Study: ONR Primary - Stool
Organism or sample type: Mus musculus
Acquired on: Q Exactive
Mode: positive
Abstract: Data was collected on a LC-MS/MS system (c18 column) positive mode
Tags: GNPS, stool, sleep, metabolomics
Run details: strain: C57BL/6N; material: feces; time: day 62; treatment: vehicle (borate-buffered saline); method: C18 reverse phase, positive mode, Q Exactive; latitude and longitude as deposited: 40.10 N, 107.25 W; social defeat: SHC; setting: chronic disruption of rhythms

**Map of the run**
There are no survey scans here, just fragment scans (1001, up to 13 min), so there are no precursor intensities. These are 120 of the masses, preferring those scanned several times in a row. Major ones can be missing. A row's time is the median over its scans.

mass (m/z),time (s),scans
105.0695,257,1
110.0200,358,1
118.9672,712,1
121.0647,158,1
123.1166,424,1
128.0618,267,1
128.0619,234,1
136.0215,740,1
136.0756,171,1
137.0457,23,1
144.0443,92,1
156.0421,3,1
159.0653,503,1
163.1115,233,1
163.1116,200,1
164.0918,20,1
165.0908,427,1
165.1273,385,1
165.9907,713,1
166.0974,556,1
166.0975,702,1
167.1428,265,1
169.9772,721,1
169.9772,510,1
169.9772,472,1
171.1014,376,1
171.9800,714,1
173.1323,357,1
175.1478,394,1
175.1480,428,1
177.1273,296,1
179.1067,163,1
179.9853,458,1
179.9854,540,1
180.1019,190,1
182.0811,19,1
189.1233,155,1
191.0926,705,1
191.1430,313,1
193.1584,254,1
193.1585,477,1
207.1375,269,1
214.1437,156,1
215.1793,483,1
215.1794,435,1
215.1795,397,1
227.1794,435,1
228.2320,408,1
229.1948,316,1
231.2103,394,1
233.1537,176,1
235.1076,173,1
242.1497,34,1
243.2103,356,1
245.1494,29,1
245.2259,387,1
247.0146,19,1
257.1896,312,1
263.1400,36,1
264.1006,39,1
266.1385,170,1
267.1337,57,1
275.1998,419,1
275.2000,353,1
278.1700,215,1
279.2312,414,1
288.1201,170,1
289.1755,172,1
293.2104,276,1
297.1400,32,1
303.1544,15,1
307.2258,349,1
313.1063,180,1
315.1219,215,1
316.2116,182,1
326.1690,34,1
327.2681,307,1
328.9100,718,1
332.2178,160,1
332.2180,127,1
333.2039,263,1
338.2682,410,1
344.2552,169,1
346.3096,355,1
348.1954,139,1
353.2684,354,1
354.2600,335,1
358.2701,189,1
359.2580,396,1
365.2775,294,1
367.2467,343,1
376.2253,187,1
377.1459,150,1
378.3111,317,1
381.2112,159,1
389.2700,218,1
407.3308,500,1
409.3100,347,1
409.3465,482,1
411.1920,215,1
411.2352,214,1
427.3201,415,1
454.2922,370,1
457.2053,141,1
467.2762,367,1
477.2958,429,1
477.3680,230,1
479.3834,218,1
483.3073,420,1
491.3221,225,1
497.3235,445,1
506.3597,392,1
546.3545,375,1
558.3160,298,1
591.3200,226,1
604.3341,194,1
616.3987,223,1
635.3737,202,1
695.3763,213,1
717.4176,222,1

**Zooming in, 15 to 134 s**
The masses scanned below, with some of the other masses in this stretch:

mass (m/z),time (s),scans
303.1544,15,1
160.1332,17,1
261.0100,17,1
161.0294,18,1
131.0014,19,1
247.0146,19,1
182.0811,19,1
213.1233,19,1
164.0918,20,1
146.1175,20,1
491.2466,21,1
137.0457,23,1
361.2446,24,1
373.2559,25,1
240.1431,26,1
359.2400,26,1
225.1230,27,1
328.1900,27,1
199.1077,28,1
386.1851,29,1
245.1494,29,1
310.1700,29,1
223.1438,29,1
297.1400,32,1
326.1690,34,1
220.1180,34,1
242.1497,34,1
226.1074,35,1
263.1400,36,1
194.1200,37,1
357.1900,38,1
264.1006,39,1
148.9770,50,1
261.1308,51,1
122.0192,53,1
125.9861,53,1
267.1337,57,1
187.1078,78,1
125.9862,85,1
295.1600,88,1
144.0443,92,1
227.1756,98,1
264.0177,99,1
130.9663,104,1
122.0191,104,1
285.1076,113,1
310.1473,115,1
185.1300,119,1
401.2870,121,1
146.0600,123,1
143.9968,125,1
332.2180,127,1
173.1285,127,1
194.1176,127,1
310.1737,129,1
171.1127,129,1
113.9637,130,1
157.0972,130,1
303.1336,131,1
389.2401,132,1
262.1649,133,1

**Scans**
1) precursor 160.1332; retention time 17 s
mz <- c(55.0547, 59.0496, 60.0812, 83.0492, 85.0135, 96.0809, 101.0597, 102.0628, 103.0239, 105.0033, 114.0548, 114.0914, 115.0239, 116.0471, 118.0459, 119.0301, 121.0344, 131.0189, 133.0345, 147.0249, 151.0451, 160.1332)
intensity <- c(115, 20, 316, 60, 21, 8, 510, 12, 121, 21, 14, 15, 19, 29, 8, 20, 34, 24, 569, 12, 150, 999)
Composition C8H18NO2+; not identified further. This scan alone may not settle the call. Confidence 0.98.
Annotated peaks: m/z 55.0547 C4H7+ loss of C4H11NO2; m/z 60.0812 C3H10N+ loss of C5H8O2; m/z 83.0492 C5H7O+; m/z 101.0597 C5H9O2+ loss of C3H9N; m/z 160.1332 C8H18NO2+ (precursor)

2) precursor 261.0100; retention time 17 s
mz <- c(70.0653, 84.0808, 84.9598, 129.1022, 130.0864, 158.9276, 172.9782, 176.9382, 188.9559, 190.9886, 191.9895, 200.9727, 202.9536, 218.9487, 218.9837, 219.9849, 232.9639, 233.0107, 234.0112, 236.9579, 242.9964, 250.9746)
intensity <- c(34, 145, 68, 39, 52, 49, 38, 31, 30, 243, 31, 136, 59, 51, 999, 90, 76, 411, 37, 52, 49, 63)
Reads as metal adduct ion. Confidence 0.52.

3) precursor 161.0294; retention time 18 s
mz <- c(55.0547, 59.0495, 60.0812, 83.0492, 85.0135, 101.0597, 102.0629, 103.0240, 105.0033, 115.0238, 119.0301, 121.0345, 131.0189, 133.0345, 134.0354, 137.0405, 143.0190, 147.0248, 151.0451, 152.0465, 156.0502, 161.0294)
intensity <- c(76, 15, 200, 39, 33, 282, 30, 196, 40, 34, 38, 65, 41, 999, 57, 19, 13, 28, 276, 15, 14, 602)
Probably not a sample metabolite as such: magnesium adduct ion, MgC4H9O5+. Confidence 0.94.

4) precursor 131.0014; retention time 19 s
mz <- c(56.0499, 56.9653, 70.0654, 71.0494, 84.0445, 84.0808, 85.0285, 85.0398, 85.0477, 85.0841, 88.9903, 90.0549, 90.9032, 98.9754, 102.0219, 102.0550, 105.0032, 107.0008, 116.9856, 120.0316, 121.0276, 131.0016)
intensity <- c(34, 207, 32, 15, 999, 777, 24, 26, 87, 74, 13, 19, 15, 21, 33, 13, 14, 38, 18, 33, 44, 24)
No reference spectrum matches. Formula: undetermined.

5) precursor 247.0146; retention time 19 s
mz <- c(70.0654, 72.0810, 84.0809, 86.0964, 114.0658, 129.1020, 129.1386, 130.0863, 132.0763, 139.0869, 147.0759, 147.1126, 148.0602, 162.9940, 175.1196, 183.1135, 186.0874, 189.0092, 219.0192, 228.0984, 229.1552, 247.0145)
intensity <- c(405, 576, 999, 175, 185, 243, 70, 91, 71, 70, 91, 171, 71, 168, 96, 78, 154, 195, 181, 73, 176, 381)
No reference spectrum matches. Formula: undetermined. Precursor loses CO to 219.0192.

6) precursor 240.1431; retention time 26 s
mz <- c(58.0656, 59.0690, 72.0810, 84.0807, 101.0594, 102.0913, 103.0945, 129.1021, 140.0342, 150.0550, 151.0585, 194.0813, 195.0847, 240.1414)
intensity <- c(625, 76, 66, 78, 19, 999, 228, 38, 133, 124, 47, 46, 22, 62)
C12H19N2O3+; most likely C12H18N2O3 as [M+H]+. No structure assigned. The selected precursor is its M+1 isotope peak. Confidence 0.79.

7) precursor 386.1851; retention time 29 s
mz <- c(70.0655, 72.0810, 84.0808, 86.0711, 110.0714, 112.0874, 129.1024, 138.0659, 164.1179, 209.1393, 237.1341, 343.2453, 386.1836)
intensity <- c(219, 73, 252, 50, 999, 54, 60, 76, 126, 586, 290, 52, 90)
[M+H]+ of C16H27N5O4S; a weak lead is CSCCC(NC(=O)C(NC(=O)C(N)Cc1cnc[nH]1)C(C)C)C(=O)O or something close to it. Confidence 0.65.
Annotated peaks: m/z 70.0655 C4H8N+; m/z 72.0810 C4H10N+; m/z 84.0808 C5H10N+; m/z 86.0711 C3H8N3+; m/z 110.0714 C5H8N3+; m/z 112.0874 C5H10N3+; m/z 129.1024 C6H13N2O+; m/z 138.0659 C6H8N3O+; m/z 164.1179 C9H14N3+; m/z 209.1393 C10H17N4O+ loss of C6H11NO3S; m/z 237.1341 C11H17N4O2+ loss of C5H11NO2S; m/z 386.1836 C16H28N5O4S+ (precursor)

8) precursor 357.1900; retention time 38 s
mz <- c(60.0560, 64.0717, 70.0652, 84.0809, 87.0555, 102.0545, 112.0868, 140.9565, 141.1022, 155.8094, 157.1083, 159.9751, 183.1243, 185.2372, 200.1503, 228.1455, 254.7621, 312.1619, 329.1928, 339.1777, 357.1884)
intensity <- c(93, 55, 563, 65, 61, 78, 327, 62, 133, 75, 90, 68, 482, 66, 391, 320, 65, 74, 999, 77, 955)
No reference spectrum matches. Formula: undetermined. Small ions: 157.1083 C6H13N4O+, 141.1022 C7H13N2O+, 112.0868 C5H10N3+, 102.0545 C4H8NO2+, 87.0555 C3H7N2O+, 84.0809 C5H10N+, 70.0652 C4H8N+. Often a marker: 70.0652 (proline immonium); isomers are possible.

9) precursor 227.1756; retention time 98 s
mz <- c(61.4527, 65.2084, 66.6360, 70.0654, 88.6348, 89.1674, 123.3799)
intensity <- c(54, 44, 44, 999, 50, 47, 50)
Tentative composition C12H23N2O2+. Another ion of the same compound would help confirm this. Confidence 0.56.
Annotated peaks: m/z 70.0654 C4H8N+ loss of C8H15NO2

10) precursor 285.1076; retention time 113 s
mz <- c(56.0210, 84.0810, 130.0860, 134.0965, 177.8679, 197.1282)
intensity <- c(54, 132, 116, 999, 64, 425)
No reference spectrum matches. Ranked ion formulas (unconfirmed): C12H17N2O6+, score 0.81. The first would be C12H16N2O6 as [M+H]+. Under C12H17N2O6+: fragments: 197.1282 C10H17N2O2+, 134.0965 C9H12N+, 130.0860 C6H12NO2+, 84.0810 C5H10N+.

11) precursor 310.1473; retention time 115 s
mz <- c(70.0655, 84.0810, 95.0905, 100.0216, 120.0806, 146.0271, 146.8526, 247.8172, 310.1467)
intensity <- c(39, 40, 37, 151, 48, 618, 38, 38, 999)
Tentative composition C16H24NO3S+. This scan alone may not settle the call. Confidence 0.73.
Annotated peaks: m/z 70.0655 C4H8N+; m/z 84.0810 C5H10N+; m/z 100.0216 C4H6NS+; m/z 120.0806 C8H10N+ loss of C8H14O3S; m/z 146.0271 C5H8NO2S+ loss of C11H16O; m/z 310.1467 C16H24NO3S+ (precursor)

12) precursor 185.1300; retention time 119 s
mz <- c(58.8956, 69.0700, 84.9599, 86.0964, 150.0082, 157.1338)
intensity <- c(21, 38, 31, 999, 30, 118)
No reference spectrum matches. Formula: undetermined. Small ions: 157.1338 C8H17N2O+, 86.0964 C5H12N+. Often a marker: 86.0964 (leucine or isoleucine immonium); isomers are possible.

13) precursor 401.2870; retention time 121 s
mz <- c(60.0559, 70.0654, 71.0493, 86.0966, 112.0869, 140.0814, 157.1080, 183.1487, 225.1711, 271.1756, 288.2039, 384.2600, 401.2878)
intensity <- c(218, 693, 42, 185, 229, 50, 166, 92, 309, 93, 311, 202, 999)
[M+H]+ of C18H36N6O4; a weak lead is Arg-Ile-Ile, CCC(C)C(NC(=O)C(NC(=O)C(N)CCCN=C(N)N)C(C)CC)C(=O)O or something close to it. Confidence 0.52. Class: Polypeptides.
Annotated peaks: m/z 70.0654 C4H8N+; m/z 71.0493 C4H7O+; m/z 86.0966 C5H12N+; m/z 112.0869 C5H10N3+; m/z 140.0814 C6H10N3O+; m/z 157.1080 C6H13N4O+; m/z 183.1487 C10H19N2O+; m/z 225.1711 C11H21N4O+ loss of C7H16N2O3; m/z 271.1756 C12H23N4O3+ loss of C6H14N2O; m/z 288.2039 C12H26N5O3+ loss of C6H11NO; m/z 384.2600 C18H34N5O4+ loss of NH3; m/z 401.2878 C18H37N6O4+ (precursor)
Candidates for C18H36N6O4 [M+H]+, with the chance of each: Arg-Ile-Ile, CCC(C)C(NC(=O)C(NC(=O)C(N)CCCN=C(N)N)C(C)CC)C(=O)O, p=0.11; Arg-Leu-Leu, CC(C)CC(NC(=O)C(CC(C)C)NC(=O)C(N)CCCN=C(N)N)C(=O)O, p=0.05; Arg-Leu-Ile, CCC(C)C(NC(=O)C(CC(C)C)NC(=O)C(N)CCCN=C(N)N)C(=O)O, p=0.04; other, p=0.80

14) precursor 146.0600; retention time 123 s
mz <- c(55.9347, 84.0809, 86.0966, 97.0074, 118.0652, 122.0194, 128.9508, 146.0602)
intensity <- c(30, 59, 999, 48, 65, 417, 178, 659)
Tentative composition C9H8NO+. Much of the strong signal is not assigned to this ion.

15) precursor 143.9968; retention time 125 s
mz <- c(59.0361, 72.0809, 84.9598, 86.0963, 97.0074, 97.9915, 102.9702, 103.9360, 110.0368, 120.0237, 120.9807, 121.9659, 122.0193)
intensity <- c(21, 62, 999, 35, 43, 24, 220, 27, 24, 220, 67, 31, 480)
Reads as inorganic or metal-containing ion. This scan alone may not settle the call. Confidence 0.78.

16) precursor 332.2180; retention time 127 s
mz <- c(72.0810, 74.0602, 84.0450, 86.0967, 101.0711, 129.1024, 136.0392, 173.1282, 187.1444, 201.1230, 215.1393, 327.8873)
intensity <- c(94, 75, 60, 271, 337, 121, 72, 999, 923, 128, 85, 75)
C15H30N3O5+; most likely C15H29N3O5 as [M+H]+. No structure assigned. Confidence 0.96.
Annotated peaks: m/z 72.0810 C4H10N+; m/z 74.0602 C3H8NO+; m/z 84.0450 C4H6NO+; m/z 86.0967 C5H12N+; m/z 101.0711 C4H9N2O+; m/z 129.1024 C6H13N2O+; m/z 136.0392 C7H6NO2+; m/z 173.1282 C8H17N2O2+ loss of C7H13NO3; m/z 187.1444 C9H19N2O2+ loss of C6H11NO3; m/z 201.1230 C9H17N2O3+ loss of C6H13NO2; m/z 215.1393 C10H19N2O3+ loss of C5H11NO2
Candidates for C15H29N3O5 [M+H]+, with the chance of each: Thr-Val-Leu, CC(C)CC(NC(=O)C(NC(=O)C(N)C(C)O)C(C)C)C(=O)O, p=0.20; Thr-Val-Ile, CCC(C)C(NC(=O)C(NC(=O)C(N)C(C)O)C(C)C)C(=O)O, p=0.14; other, p=0.66

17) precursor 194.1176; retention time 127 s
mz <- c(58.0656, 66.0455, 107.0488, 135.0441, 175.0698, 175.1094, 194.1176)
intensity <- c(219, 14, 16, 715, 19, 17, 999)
Tentatively (4-carboxyphenyl)methyl-trimethylazanium, C[N+](C)(C)Cc1ccc(C(=O)O)cc1 (C11H16NO2, [M]+). Confidence 0.58.
Annotated peaks: m/z 58.0656 C3H8N+ loss of C8H8O2; m/z 135.0441 C8H7O2+ loss of C3H9N; m/z 194.1176 C11H16NO2+ (precursor)
Candidates for C11H16NO2 [M]+, with the chance of each: (4-carboxyphenyl)methyl-trimethylazanium, C[N+](C)(C)Cc1ccc(C(=O)O)cc1, p=0.58; (3-carboxyphenyl)methyl-trimethylazanium, C[N+](C)(C)Cc1cccc(C(=O)O)c1, p=0.06; other, p=0.36

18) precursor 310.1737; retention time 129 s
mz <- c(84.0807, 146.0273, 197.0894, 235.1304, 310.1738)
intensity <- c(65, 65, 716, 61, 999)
Tentative composition C13H25N3NaO4+. Confidence 0.80.
Annotated peaks: m/z 84.0807 C5H10N+; m/z 197.0894 C7H14N2NaO3+ loss of C6H11NO; m/z 235.1304 C12H20NaO3+ loss of CH5N3O; m/z 310.1738 C13H25N3NaO4+ (precursor)
Candidates for C13H25N3O4 [M+Na]+, with the chance of each: Ile-Val-Gly, CCC(C)C(N)C(=O)NC(C(=O)NCC(=O)O)C(C)C, p=0.07; CCC(C)C(N)C(=O)NC(C)C(=O)NC(C)C(=O)OC (in silico), p=0.06; other, p=0.87

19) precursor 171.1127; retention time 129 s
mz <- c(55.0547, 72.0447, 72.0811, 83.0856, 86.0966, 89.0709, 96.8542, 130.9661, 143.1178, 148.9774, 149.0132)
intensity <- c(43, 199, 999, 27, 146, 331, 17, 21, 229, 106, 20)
C8H15N2O2+; most likely C8H14N2O2 as [M+H]+. No structure assigned. Confidence 0.88. Class: Carboxylic acids and derivatives.
Annotated peaks: m/z 55.0547 C4H7+ loss of C4H8N2O2; m/z 72.0447 C3H6NO+ loss of C5H9NO; m/z 72.0811 C4H10N+ loss of C4H5NO2; m/z 86.0966 C5H12N+ loss of C3H3NO2; m/z 89.0709 C3H9N2O+ loss of C5H6O; m/z 143.1178 C7H15N2O+ loss of CO
Candidates for C8H14N2O2 [M+H]+, with the chance of each: 2-methyl-5-propan-2-yl-2,5-dihydropyrazine-3,6-diol, CC1N=C(O)C(C(C)C)N=C1O, p=0.29; other, p=0.71

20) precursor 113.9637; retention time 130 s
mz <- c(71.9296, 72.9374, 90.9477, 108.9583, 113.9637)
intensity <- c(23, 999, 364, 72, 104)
Probably not a sample metabolite as such: iron adduct ion, FeC2H4NO+. Confidence 0.97.

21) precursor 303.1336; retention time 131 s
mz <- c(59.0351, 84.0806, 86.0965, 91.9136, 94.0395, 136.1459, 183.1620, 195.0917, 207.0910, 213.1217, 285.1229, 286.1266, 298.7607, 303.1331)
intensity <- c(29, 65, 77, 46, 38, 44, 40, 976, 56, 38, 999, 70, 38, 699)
Tentatively Aspergillspin B, OCC(O)C(O)CC(O)c1nccc2c1[nH]c1ccccc12 (C16H18N2O4, [M+H]+). Confidence 0.59.
Annotated peaks: m/z 84.0806 C5H10N+; m/z 86.0965 C5H12N+; m/z 195.0917 C13H11N2+ loss of C3H8O4; m/z 207.0910 C14H11N2+; m/z 285.1229 C16H17N2O3+ loss of H2O; m/z 303.1331 C16H19N2O4+ (precursor)
Candidates for C16H18N2O4 [M+H]+, with the chance of each: Aspergillspin B, OCC(O)C(O)CC(O)c1nccc2c1[nH]c1ccccc12, p=0.59; other, p=0.41

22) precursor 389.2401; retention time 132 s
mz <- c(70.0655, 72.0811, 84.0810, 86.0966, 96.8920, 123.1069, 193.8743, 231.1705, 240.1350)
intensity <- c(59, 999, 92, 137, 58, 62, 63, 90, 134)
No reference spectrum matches. Formula: undetermined. Small ions: 86.0966 C5H12N+, 84.0810 C5H10N+, 72.0811 C4H10N+, 70.0655 C4H8N+.

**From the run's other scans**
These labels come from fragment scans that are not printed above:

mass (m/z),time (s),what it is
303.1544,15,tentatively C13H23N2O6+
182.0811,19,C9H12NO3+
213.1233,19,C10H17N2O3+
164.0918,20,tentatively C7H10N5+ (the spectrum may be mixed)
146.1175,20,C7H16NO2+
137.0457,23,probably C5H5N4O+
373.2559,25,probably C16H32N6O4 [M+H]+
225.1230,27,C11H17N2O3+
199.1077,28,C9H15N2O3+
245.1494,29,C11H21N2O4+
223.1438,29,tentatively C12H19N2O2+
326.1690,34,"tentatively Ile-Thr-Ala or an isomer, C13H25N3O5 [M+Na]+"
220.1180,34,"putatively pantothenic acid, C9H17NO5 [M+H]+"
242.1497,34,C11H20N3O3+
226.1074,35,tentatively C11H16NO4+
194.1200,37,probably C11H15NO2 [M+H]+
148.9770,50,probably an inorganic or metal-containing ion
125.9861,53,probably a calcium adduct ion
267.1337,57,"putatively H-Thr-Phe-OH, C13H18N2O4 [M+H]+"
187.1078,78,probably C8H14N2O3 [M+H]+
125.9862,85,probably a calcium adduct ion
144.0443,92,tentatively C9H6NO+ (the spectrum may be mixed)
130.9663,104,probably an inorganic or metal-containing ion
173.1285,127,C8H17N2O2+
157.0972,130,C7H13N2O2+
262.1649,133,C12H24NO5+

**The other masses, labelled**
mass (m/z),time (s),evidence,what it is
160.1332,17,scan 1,probably C8H18NO2+
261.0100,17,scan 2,probably a metal adduct ion
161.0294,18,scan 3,probably a magnesium adduct ion
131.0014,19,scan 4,unknown
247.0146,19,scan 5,unknown
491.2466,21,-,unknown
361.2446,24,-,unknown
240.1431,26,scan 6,perhaps an isotope peak of C12H19N2O3+
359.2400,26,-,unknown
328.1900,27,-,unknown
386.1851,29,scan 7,"tentatively CSCCC(NC(=O)C(NC(=O)C(N)Cc1cnc[nH]1)C(C)C)C(=O)O or an isomer, C16H27N5O4S [M+H]+"
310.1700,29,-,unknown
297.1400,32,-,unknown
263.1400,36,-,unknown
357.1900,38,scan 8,unknown
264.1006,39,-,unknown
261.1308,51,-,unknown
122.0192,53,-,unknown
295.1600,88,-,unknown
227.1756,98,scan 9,tentatively C12H23N2O2+
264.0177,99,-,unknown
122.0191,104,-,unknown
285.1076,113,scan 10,unknown
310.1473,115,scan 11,tentatively C16H24NO3S+
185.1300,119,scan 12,unknown
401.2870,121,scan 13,"tentatively Arg-Ile-Ile or an isomer, C18H36N6O4 [M+H]+"
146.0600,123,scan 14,tentatively C9H8NO+ (the spectrum may be mixed)
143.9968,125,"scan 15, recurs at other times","probably an inorganic or metal-containing ion (perhaps background, or a peak's tail)"
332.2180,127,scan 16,probably C15H29N3O5 [M+H]+
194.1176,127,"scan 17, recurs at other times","tentatively (4-carboxyphenyl)methyl-trimethylazanium, C11H16NO2 [M]+, usually a lab contaminant (perhaps background, or a peak's tail)"
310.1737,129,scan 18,tentatively C13H25N3NaO4+
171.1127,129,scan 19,probably C8H14N2O2 [M+H]+
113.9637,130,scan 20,probably an iron adduct ion
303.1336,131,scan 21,"tentatively Aspergillspin B, C16H18N2O4 [M+H]+"
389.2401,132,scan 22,unknown